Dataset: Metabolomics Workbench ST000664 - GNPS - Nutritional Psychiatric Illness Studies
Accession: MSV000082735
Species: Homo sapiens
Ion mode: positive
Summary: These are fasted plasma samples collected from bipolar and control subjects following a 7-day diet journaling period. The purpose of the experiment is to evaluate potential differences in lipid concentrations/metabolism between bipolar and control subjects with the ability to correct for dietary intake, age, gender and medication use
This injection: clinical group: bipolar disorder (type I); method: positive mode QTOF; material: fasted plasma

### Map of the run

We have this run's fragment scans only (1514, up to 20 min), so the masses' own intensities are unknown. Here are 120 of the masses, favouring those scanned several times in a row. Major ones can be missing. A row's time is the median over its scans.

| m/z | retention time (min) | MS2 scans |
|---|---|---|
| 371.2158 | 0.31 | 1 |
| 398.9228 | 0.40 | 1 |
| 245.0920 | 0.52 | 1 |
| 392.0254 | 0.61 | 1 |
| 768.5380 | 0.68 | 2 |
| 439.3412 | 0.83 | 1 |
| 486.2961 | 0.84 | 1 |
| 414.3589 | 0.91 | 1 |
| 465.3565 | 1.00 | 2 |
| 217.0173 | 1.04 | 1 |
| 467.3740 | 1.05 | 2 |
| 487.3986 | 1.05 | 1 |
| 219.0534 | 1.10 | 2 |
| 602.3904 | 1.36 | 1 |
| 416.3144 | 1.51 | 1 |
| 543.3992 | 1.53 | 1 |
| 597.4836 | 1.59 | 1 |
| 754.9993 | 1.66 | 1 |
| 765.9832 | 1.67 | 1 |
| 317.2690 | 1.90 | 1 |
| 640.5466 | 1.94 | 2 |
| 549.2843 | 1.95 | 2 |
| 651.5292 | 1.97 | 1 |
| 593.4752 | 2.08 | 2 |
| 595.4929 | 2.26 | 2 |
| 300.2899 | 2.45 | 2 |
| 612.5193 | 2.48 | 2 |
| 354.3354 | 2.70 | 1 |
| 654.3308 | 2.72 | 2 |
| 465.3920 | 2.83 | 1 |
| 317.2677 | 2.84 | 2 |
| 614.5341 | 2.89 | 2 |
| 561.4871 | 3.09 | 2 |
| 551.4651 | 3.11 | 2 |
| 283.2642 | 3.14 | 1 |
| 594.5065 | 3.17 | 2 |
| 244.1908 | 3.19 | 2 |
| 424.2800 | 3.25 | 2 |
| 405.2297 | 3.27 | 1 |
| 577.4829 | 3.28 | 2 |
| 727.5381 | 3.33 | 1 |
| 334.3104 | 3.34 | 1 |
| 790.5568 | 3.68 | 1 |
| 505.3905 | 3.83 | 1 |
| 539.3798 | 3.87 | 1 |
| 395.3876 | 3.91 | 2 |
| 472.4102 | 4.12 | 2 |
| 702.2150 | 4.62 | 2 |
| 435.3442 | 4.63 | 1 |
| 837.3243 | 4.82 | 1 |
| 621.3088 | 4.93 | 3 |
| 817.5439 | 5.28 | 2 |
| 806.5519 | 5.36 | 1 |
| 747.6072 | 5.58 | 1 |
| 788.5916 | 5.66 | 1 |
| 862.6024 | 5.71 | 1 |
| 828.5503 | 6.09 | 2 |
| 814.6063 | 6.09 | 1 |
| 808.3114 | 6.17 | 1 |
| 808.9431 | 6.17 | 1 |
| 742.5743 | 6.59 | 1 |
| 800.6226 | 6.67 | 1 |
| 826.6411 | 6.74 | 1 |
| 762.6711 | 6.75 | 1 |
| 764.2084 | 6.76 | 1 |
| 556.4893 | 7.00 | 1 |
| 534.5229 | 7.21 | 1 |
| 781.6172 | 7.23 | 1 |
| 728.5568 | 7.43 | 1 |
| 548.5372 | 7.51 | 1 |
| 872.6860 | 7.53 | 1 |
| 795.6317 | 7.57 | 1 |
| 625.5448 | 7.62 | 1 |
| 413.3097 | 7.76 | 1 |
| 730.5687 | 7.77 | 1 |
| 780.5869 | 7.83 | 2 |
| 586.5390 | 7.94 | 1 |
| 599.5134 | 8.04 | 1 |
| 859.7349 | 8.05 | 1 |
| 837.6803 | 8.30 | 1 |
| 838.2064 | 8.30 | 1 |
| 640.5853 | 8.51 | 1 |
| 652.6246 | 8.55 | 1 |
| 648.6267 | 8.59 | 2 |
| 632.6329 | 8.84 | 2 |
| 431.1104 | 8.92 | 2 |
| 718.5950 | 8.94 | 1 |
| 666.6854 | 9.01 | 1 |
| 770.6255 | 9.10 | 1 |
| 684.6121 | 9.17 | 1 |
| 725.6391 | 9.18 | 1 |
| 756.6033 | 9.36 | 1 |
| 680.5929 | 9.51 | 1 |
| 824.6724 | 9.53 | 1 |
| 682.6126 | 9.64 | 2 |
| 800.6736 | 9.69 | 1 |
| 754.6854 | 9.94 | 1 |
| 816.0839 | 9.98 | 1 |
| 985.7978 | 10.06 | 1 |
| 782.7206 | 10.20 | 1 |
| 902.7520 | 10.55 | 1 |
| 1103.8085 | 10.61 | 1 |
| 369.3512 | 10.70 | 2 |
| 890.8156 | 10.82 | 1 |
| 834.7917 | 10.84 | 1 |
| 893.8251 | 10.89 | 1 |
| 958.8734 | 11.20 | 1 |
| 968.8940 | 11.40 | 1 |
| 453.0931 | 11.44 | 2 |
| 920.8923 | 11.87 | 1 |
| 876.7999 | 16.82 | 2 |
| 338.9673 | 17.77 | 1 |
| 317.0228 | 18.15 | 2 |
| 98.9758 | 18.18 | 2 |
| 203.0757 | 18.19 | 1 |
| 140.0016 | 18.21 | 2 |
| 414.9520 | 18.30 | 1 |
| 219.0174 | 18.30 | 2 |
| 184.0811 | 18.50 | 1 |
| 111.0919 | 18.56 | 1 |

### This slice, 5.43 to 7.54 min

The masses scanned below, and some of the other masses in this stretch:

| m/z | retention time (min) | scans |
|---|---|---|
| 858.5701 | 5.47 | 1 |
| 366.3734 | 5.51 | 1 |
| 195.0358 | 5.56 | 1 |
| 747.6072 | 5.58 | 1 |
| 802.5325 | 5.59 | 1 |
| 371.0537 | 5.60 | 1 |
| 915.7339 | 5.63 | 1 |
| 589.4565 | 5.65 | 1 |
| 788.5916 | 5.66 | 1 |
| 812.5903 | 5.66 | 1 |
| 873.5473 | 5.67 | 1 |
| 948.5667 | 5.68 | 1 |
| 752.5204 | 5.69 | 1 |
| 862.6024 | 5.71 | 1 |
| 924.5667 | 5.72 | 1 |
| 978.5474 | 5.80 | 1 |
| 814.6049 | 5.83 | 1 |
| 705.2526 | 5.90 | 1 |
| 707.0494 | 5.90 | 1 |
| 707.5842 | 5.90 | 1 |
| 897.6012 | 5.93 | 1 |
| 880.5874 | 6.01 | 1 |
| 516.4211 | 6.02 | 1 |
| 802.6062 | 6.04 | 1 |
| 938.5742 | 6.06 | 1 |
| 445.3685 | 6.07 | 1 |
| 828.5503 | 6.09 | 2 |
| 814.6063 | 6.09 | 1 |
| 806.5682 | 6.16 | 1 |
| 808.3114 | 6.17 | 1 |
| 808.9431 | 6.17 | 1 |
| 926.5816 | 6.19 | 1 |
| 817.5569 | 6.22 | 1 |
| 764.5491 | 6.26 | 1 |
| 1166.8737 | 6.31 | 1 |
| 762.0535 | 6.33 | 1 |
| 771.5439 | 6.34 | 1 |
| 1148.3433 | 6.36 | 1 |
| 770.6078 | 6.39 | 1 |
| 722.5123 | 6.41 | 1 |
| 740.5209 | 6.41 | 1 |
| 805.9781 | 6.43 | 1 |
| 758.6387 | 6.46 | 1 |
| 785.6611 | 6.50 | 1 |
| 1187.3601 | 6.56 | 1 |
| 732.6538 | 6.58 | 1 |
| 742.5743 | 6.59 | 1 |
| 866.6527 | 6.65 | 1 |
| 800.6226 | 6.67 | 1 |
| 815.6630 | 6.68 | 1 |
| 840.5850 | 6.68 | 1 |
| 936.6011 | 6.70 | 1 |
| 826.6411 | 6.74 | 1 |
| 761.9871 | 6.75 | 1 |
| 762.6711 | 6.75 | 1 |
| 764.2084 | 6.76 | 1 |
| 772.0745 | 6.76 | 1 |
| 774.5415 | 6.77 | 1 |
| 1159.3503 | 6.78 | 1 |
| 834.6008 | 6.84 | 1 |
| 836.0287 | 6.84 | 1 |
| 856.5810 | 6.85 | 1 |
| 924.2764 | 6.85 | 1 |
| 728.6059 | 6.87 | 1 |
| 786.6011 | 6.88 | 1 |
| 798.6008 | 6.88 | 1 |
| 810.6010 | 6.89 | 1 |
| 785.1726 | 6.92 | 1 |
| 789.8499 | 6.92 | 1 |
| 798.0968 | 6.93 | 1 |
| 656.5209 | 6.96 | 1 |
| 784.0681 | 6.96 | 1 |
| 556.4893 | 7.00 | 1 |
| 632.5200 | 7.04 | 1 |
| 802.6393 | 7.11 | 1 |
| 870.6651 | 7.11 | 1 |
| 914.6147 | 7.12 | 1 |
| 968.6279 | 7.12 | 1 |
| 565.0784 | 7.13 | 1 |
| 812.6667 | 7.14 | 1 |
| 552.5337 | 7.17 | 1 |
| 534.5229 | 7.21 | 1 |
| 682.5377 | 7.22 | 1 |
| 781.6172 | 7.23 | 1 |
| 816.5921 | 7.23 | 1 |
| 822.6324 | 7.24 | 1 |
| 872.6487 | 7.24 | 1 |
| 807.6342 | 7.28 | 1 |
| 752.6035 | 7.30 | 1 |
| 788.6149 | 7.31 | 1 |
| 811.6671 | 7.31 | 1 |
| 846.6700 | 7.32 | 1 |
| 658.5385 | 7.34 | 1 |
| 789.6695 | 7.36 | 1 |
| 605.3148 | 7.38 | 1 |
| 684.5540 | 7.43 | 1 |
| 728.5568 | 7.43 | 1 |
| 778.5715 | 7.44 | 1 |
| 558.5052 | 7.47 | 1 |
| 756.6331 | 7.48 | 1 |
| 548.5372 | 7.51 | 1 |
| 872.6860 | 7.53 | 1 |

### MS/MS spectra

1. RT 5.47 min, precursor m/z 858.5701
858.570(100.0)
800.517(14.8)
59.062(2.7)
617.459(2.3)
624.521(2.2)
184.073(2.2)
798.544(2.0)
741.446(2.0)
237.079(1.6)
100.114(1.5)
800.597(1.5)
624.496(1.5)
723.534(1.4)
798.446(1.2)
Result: Best ion formula, uncertain: C50H76N5O7+. This ion alone may not settle the call. Confidence 0.70.
Peaks: 237.079: C15H11NO2+• | 741.446: C45H61N2O7+ | 798.544: C49H72N3O6+ (CH4N2O lost) | 800.517: C48H70N3O7+ (C2H6N2 lost) | 858.570: C50H76N5O7+ precursor

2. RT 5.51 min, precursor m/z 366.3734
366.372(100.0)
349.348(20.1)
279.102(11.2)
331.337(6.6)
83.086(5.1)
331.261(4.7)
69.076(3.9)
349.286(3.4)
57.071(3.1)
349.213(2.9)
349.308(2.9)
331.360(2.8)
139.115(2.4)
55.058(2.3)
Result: Best ion formula, uncertain: C24H48NO+.

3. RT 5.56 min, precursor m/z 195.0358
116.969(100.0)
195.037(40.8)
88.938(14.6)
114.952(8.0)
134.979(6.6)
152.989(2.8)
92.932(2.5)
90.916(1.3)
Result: Reads as inorganic or metal-containing ion. Confidence 0.80.

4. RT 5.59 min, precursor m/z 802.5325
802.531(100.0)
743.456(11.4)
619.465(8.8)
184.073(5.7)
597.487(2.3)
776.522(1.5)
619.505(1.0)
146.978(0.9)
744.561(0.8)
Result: Formula: undetermined. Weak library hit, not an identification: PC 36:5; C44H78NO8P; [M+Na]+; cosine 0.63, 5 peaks.

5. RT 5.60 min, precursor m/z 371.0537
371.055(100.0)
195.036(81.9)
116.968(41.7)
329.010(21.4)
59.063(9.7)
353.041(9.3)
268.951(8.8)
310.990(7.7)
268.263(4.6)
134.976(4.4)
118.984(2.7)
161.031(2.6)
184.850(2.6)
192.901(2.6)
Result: Reads as metal adduct ion. Confidence 0.78.

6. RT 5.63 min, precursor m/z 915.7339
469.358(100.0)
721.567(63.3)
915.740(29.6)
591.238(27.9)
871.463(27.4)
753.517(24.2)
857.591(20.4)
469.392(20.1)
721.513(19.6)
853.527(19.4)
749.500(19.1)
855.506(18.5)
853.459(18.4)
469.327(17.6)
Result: Composition C58H100NaO6+; not identified further. This ion alone may not settle the call. Some main peaks are unassigned, so the spectrum may be mixed.

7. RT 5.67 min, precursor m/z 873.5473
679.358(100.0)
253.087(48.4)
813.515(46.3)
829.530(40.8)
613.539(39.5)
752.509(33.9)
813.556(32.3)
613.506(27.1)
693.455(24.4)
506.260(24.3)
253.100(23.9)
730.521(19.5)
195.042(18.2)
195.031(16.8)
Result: Best ion formula, uncertain: C46H82O13P+. This scan alone may not settle the call.

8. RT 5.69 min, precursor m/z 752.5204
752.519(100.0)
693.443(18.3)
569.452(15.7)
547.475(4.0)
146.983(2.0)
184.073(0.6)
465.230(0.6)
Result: Composition C40H76NNaO8P+; not identified further. Confidence 0.98. Class: Glycerophospholipids.
Peaks: 146.983: C2H5NaO4P+ | 547.475: C35H63O4+ | 752.519: C40H76NNaO8P+ precursor

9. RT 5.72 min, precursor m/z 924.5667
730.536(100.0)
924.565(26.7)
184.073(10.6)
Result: Best ion formula, uncertain: C51H84NNaO10P+. This ion alone may not settle the call.

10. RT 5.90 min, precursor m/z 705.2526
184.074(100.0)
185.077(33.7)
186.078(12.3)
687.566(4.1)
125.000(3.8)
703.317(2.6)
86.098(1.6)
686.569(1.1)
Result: Ranked ion formulas (unconfirmed): C24H46N2NaO20+ 0.11. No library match.

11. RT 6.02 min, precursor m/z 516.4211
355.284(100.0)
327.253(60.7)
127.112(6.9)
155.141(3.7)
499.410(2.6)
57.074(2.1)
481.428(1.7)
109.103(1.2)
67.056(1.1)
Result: Ion C29H58NO6+, likely [M+NH4]+ of C29H54O6; structure open. Confidence 0.99. Class: Glycerolipids.
Peaks: 127.112: C8H15O+ | 327.253: C19H35O4+ | 355.284: C21H39O4+

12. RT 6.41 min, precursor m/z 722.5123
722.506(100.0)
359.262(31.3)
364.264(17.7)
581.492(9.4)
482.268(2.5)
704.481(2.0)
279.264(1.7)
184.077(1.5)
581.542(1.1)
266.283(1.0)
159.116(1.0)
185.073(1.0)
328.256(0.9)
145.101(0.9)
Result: C41H72NO7P, [M+H]+: PE O-36:6 or an isomer (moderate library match). Only the total of carbons and double bonds is known. (ether phosphatidylethanolamine).
Peaks: 145.101: C11H13+ | 184.077: C12H10NO+ | 359.262: C26H33N+• | 364.264: C25H34NO+ | 722.506: C41H73NO7P+ precursor

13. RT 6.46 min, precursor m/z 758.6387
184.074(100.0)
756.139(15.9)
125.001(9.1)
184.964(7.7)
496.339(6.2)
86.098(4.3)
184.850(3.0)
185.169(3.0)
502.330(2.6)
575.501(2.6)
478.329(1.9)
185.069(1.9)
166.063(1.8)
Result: Ranked ion formulas (unconfirmed): C44H89NO6P+ 0.58. Under C44H89NO6P+: fragments: 184.074 C5H15NO4P+, 125.001 C2H6O4P+. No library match.

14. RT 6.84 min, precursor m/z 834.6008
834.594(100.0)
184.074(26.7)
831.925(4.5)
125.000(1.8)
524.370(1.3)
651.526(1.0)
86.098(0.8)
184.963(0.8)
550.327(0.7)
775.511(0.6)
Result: phosphatidylcholine; PC 40:6; C48H84NO8P; [M+H]+.
Peaks: 125.000: C2H6O4P+ | 184.074: C5H15NO4P+ | 524.370: C26H55NO7P+ | 834.594: C48H85NO8P+ precursor

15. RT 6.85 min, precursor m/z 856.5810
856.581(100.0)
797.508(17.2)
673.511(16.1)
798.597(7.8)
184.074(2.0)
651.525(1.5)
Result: Elutes with scan 14, and together they fit one molecule, C48H84NO8P, as [M+H]+ there and [M+Na]+ here. So this ion is probably C48H84NNaO8P+.
Peaks: 797.508: C45H75NaO8P+ (C3H9N lost) | 856.581: C48H84NNaO8P+ precursor

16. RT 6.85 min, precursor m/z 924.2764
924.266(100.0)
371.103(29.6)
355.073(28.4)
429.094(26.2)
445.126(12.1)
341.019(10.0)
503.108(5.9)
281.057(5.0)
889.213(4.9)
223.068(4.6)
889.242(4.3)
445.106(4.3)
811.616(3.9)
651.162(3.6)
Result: Reads as siloxane background ion. Confidence 0.95.

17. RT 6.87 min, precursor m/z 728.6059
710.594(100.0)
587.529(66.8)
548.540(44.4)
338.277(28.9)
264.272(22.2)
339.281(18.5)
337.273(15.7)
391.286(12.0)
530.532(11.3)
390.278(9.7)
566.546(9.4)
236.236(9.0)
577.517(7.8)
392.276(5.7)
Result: Ion C42H82NO8+, likely [M+H]+ of C42H81NO8; structure open. Confidence 0.91. Class: Sphingolipids.
Peaks: 236.236: C16H30N+ | 337.273: C21H37O3+ | 390.278: C27H36NO+ | 391.286: C24H39O4+ | 530.532: C36H68NO+ | 548.540: C36H70NO2+ | 577.517: C37H69O4+ | 587.529: C35H71O6+ | 710.594: C42H80NO7+ (H2O lost)

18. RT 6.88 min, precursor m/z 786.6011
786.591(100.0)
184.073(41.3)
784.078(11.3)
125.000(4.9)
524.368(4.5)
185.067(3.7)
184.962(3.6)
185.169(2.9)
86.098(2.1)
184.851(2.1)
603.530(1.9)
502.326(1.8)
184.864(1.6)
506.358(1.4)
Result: PC 36:2, C44H84NO8P, [M+H]+; phosphatidylcholine by its class-specific fragments.
Peaks: 86.098: C5H12N+ | 125.000: C2H6O4P+ | 184.073: C5H15NO4P+

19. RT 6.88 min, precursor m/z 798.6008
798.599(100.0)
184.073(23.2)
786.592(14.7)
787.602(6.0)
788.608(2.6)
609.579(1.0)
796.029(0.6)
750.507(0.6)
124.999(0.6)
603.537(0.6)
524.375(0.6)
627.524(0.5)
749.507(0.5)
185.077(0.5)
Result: Formula only (level 4): ion C45H85NO8P+; adduct uncertain.
Peaks: 184.073: C5H15NO4P+ | 798.599: C45H85NO8P+ precursor

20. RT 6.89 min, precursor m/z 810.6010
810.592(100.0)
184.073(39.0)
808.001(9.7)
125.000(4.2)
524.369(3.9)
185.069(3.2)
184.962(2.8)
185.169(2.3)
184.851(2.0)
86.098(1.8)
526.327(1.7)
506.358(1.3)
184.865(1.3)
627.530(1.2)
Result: Fragments are those of a phosphatidylcholine. Mass fits PC 38:4, C46H84NO8P, as [M+H]+. Only the total of carbons and double bonds is known.
Peaks: 86.098: C5H12N+ | 125.000: C2H6O4P+ | 184.073: C5H15NO4P+

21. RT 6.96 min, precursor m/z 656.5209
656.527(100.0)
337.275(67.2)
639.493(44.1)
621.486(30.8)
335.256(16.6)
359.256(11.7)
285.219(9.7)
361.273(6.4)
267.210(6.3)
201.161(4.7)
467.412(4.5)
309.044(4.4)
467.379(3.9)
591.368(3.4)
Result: Composition C41H70NO5+; not identified further. Confidence 1.00.
Peaks: 267.210: C20H27+ | 337.275: C21H37O3+ | 361.273: C23H37O3+ | 467.412: C29H55O4+ | 621.486: C41H65O4+ (H2O + NH3 lost) | 656.527: C41H70NO5+ precursor

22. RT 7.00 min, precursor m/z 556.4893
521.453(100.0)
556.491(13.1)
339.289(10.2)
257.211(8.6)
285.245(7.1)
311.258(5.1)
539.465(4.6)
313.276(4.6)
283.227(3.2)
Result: Composition C33H66NO5+; not identified further.

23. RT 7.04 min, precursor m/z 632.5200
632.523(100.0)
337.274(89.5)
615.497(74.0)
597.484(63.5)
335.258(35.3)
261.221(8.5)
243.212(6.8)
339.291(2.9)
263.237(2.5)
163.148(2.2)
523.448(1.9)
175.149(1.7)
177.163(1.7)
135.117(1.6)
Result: [M+NH4]+ of DG 18:2_18:3, C39H66O5 (rule-based lipid annotation).
Peaks: 243.212: C18H27+ | 261.221: C18H29O+ | 335.258: C21H35O3+ | 337.274: C21H37O3+ | 615.497: C39H67O5+ (NH3 lost) | 632.523: C39H70NO5+ precursor

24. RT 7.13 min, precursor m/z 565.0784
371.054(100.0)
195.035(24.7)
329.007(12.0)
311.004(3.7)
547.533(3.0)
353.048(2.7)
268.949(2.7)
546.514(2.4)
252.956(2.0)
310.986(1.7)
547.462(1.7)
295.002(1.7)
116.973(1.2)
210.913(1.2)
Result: Ranked ion formulas (unconfirmed): C16H27N2O16P2+ 0.12. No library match.

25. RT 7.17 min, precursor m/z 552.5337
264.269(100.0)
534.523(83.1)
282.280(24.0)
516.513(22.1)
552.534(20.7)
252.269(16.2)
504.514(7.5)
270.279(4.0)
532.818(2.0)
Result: The fragments point to ceramide: Cer 18:1;O2/17:0, C35H69NO3, [M+H]+.
Peaks: 252.269: C17H34N+ | 264.269: C18H34N+ | 270.279: C17H36NO+ | 282.280: C18H36NO+ | 504.514: C34H66NO+ (CH4O2 lost) | 516.513: C35H66NO+ (2 H2O lost) | 534.523: C35H68NO2+ (H2O lost) | 552.534: C35H70NO3+ precursor

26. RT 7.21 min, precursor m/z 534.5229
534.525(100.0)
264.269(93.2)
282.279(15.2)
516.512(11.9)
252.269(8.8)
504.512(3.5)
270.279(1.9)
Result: Elutes with scan 25, and the two masses fit one molecule, C35H69NO3, as [M+H]+ there and [M+H-H2O]+ here. That would make the ion C35H68NO2+.
Peaks: 252.269: C17H34N+ | 264.269: C18H34N+ | 282.279: C18H36NO+ | 516.512: C35H66NO+ (H2O lost) | 534.525: C35H68NO2+ precursor

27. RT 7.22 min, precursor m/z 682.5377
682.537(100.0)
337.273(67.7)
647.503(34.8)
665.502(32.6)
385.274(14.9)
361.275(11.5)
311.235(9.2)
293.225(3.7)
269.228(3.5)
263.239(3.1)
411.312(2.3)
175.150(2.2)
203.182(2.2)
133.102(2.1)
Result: Composition C43H72NO5+; not identified further. Confidence 1.00. Class: Glycerolipids.
Peaks: 269.228: C20H29+ | 337.273: C21H37O3+ | 361.275: C23H37O3+ | 385.274: C25H37O3+ | 647.503: C43H67O4+ (H2O + NH3 lost) | 682.537: C43H72NO5+ precursor

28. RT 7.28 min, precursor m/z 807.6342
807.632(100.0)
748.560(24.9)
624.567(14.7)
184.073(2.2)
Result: Lipid SM 40:2;O2 (C45H89N2O6P, [M+Na]+); chains and positions are not fixed. Confidence 0.99.
Peaks: 748.560: C42H80NNaO6P+ (C3H9N lost) | 807.632: C45H89N2NaO6P+ precursor

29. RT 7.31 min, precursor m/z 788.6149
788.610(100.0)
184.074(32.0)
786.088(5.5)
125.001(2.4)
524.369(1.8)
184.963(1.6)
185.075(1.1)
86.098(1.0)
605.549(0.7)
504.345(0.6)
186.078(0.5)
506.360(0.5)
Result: Fragments are those of a phosphatidylcholine. Mass fits PC 36:1, C44H86NO8P, as [M+H]+. Sum composition; the individual chains are not resolved.
Peaks: 125.001: C2H6O4P+ | 184.074: C5H15NO4P+ | 524.369: C26H55NO7P+ | 788.610: C44H87NO8P+ precursor

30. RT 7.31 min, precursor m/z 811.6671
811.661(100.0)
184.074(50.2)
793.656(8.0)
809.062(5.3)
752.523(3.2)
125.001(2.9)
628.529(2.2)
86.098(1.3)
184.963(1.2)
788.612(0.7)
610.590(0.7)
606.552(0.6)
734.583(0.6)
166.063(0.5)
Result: Level 3: SM 42:3;O2 | C47H91N2O6P | [M+H]+.
Peaks: 125.001: C2H6O4P+ | 184.074: C5H15NO4P+ | 793.656: C47H90N2O5P+ (H2O lost)

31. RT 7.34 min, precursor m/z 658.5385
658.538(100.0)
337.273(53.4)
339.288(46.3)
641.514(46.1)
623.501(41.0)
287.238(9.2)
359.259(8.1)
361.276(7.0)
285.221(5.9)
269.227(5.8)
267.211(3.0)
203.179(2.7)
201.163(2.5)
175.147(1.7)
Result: diacylglycerol; DG 38:6; C41H68O5; [M+NH4]+.
Peaks: 201.163: C15H21+ | 203.179: C15H23+ | 267.211: C20H27+ | 269.227: C20H29+ | 285.221: C20H29O+ | 287.238: C20H31O+ | 337.273: C21H37O3+ | 339.288: C21H39O3+ | 359.259: C23H35O3+ | 361.276: C23H37O3+ | 623.501: C41H67O4+ (H2O + NH3 lost) | 641.514: C41H69O5+ (NH3 lost) | 658.538: C41H72NO5+ precursor

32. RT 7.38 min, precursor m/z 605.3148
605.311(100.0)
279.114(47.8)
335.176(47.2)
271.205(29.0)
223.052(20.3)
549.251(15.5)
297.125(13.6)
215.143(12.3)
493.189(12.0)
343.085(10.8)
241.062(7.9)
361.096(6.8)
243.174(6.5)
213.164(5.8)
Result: C33H50O6P2, [M+H]+: Bis (2,4-di-tert-butylphenyl) pentaerythritol diphosphite or an isomer (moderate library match). CC(C)(C)c1ccc(OP2OCC3(CO2)COP(Oc2ccc(C(C)(C)C)cc2C(C)(C)C)OC3)c(C(C)(C)C)c1.
Peaks: 213.164: C16H21+ | 215.143: C15H19O+ | 223.052: C11H12O3P+ | 243.174: C17H23O+ | 271.205: C19H27O+ | 605.311: C33H51O6P2+ precursor

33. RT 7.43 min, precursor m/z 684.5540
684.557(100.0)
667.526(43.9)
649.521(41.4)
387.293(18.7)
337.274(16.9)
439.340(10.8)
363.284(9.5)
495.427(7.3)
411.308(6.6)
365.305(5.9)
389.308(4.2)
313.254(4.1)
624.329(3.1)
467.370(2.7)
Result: Ion C43H74NO5+, likely [M+NH4]+ of C43H70O5; structure open. Confidence 0.89. Class: Glycerolipids. This scan alone may not settle the call.
Peaks: 313.254: C22H33O+ | 337.274: C21H37O3+ | 365.305: C23H41O3+ | 387.293: C25H39O3+ | 389.308: C25H41O3+ | 439.340: C26H47O5+ | 649.521: C43H69O4+ (H2O + NH3 lost) | 667.526: C43H71O5+ (NH3 lost) | 684.557: C43H74NO5+ precursor

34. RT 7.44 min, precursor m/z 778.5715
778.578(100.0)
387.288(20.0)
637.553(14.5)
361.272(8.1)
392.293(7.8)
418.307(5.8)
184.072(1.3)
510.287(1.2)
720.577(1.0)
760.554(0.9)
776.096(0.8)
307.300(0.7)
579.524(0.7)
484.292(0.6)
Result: Composition C45H81NO7P+; not identified further. Confidence 1.00. Class: Glycerophospholipids.
Peaks: 361.272: C23H37O3+ | 387.288: C25H39O3+ | 418.307: C22H45NO4P+ | 778.578: C45H81NO7P+ precursor

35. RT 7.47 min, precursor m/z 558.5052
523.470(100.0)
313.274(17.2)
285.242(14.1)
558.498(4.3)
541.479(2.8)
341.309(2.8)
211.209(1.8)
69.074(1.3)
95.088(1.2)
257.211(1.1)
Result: Best ion formula, uncertain: C33H68NO5+.
Peaks: 285.242: C17H33O3+ | 313.274: C19H37O3+ | 523.470: C33H63O4+ (H2O + NH3 lost)

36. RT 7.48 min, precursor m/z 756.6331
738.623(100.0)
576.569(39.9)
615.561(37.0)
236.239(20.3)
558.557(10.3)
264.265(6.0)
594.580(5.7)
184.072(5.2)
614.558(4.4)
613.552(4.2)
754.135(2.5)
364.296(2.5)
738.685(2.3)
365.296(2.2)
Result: Ion C44H86NO8+, likely [M+H]+ of C44H85NO8; structure open. Confidence 0.99. Class: Sphingolipids.
Peaks: 236.239: C16H30N+ | 576.569: C38H74NO2+ | 594.580: C38H76NO3+ | 615.561: C37H75O6+ | 738.623: C44H84NO7+ (H2O lost)

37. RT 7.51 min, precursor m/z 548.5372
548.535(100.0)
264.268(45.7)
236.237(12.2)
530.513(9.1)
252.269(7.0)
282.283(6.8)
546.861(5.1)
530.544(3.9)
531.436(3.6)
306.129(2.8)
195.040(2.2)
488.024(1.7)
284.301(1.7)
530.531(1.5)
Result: Cer 18:1;O2/18:0, C36H71NO3, [M+H-H2O]+; ceramide by its class-specific fragments.
Peaks: 236.237: C16H30N+ | 252.269: C17H34N+ | 264.268: C18H34N+

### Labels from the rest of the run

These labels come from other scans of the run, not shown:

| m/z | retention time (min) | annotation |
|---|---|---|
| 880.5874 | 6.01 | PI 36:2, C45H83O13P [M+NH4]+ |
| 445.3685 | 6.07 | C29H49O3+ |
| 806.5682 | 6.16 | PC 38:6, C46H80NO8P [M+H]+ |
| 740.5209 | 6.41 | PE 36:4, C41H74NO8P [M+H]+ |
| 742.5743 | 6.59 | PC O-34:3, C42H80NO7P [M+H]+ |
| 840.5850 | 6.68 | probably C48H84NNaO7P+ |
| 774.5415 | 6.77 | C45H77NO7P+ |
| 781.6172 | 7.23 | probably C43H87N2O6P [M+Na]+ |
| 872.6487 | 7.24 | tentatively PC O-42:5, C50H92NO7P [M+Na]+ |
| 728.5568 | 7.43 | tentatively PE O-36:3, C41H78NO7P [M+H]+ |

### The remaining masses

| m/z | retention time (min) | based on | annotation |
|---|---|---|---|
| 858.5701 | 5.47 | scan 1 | tentatively C50H76N5O7+ |
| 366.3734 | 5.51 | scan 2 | tentatively C24H48NO+ |
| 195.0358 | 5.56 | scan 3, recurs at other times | probably an inorganic or metal-containing ion (perhaps background, or a peak's tail) |
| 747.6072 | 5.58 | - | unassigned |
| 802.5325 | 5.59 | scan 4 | unassigned |
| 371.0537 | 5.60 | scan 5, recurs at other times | probably a metal adduct ion (perhaps background, or a peak's tail) |
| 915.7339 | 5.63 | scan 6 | probably C58H100NaO6+ (the spectrum may be mixed) |
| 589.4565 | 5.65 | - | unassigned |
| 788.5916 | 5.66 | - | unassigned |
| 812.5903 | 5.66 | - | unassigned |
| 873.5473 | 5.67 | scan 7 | tentatively C46H82O13P+ |
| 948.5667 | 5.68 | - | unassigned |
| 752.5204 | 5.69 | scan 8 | C40H76NNaO8P+ |
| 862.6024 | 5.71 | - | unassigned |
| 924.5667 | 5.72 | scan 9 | tentatively C51H84NNaO10P+ |
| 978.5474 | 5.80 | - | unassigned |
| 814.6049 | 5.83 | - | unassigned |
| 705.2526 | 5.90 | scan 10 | unassigned |
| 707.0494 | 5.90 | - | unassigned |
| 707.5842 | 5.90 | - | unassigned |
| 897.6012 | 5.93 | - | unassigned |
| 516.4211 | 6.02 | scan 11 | probably C29H54O6 [M+NH4]+ |
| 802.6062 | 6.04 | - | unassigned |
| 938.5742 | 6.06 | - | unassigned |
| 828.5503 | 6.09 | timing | probably [M+Na]+ of the molecule that gives 806.5682 (PC 38:6) |
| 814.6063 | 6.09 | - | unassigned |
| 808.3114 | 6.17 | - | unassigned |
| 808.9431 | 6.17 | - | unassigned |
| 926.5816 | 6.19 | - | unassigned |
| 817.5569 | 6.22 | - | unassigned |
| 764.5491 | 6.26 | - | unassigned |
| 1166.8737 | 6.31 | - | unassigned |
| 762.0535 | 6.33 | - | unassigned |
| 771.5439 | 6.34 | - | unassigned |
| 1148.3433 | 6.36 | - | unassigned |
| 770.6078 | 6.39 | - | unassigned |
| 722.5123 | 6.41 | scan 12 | tentatively PE O-36:6 or an isomer, C41H72NO7P [M+H]+ |
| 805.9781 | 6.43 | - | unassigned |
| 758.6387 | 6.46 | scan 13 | unassigned |
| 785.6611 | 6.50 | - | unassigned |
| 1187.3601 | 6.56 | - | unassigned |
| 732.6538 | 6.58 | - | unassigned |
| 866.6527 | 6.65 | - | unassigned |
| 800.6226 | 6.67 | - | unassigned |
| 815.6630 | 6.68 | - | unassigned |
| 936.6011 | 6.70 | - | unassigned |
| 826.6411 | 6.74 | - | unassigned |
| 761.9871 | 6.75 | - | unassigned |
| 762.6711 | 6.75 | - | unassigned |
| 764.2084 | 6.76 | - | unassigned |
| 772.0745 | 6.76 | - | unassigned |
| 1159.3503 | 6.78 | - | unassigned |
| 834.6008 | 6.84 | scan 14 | PC 40:6, C48H84NO8P [M+H]+ |
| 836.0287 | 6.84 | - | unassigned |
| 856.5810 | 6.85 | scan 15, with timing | probably [M+Na]+ of the molecule that gives 834.6008 (PC 40:6) |
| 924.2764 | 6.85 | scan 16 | probably a siloxane background ion |
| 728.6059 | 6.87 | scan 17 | probably C42H81NO8 [M+H]+ |
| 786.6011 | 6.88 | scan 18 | PC 36:2, C44H84NO8P [M+H]+ |
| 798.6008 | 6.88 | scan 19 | C45H85NO8P+ |
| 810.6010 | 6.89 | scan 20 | PC 38:4, C46H84NO8P [M+H]+ |
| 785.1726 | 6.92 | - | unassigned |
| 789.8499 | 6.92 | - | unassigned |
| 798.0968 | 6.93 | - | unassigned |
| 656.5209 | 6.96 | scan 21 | C41H70NO5+ |
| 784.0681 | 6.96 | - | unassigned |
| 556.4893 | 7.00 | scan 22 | probably C33H66NO5+ |
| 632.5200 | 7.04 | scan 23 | DG 18:2_18:3, C39H66O5 [M+NH4]+ |
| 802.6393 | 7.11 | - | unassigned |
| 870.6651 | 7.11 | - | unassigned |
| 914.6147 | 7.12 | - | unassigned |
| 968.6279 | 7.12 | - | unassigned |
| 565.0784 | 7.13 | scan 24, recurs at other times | unassigned (perhaps background, or a peak's tail) |
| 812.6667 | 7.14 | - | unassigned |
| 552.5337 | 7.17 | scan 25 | Cer 18:1;O2/17:0, C35H69NO3 [M+H]+ |
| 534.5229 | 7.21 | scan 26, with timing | probably [M+H-H2O]+ of the molecule that gives 552.5337 (Cer 18:1;O2/17:0) |
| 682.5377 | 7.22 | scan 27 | C43H72NO5+ |
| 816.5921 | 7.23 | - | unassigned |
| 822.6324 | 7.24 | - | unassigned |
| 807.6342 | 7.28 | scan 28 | SM 40:2;O2, C45H89N2O6P [M+Na]+ |
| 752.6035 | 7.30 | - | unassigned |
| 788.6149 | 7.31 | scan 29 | PC 36:1, C44H86NO8P [M+H]+ |
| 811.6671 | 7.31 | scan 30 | SM 42:3;O2, C47H91N2O6P [M+H]+ |
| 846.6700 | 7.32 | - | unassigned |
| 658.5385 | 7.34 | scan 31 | DG 38:6, C41H68O5 [M+NH4]+ |
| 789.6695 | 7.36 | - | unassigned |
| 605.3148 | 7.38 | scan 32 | tentatively Bis (2,4-di-tert-butylphenyl) pentaerythritol diphosphite or an isomer, C33H50O6P2 [M+H]+, usually a lab contaminant |
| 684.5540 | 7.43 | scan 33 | probably C43H70O5 [M+NH4]+ |
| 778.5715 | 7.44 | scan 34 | C45H81NO7P+ |
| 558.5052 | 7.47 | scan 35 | tentatively C33H68NO5+ |
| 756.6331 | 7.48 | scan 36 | probably C44H85NO8 [M+H]+ |
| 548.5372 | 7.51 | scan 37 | Cer 18:1;O2/18:0, C36H71NO3 [M+H-H2O]+ |
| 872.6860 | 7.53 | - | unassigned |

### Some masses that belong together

- At 6.16 min, 2 masses probably come from one molecule, PC 38:6 (C46H80NO8P): 806.5682 [M+H]+ and 828.5503 [M+Na]+.
- At 6.84 min, 2 masses probably come from one molecule, PC 40:6 (C48H84NO8P): 834.6008 [M+H]+ and 856.5810 [M+Na]+.
- At 7.17 min, 2 masses probably come from one molecule, Cer 18:1;O2/17:0 (C35H69NO3): 552.5337 [M+H]+ and 534.5229 [M+H-H2O]+.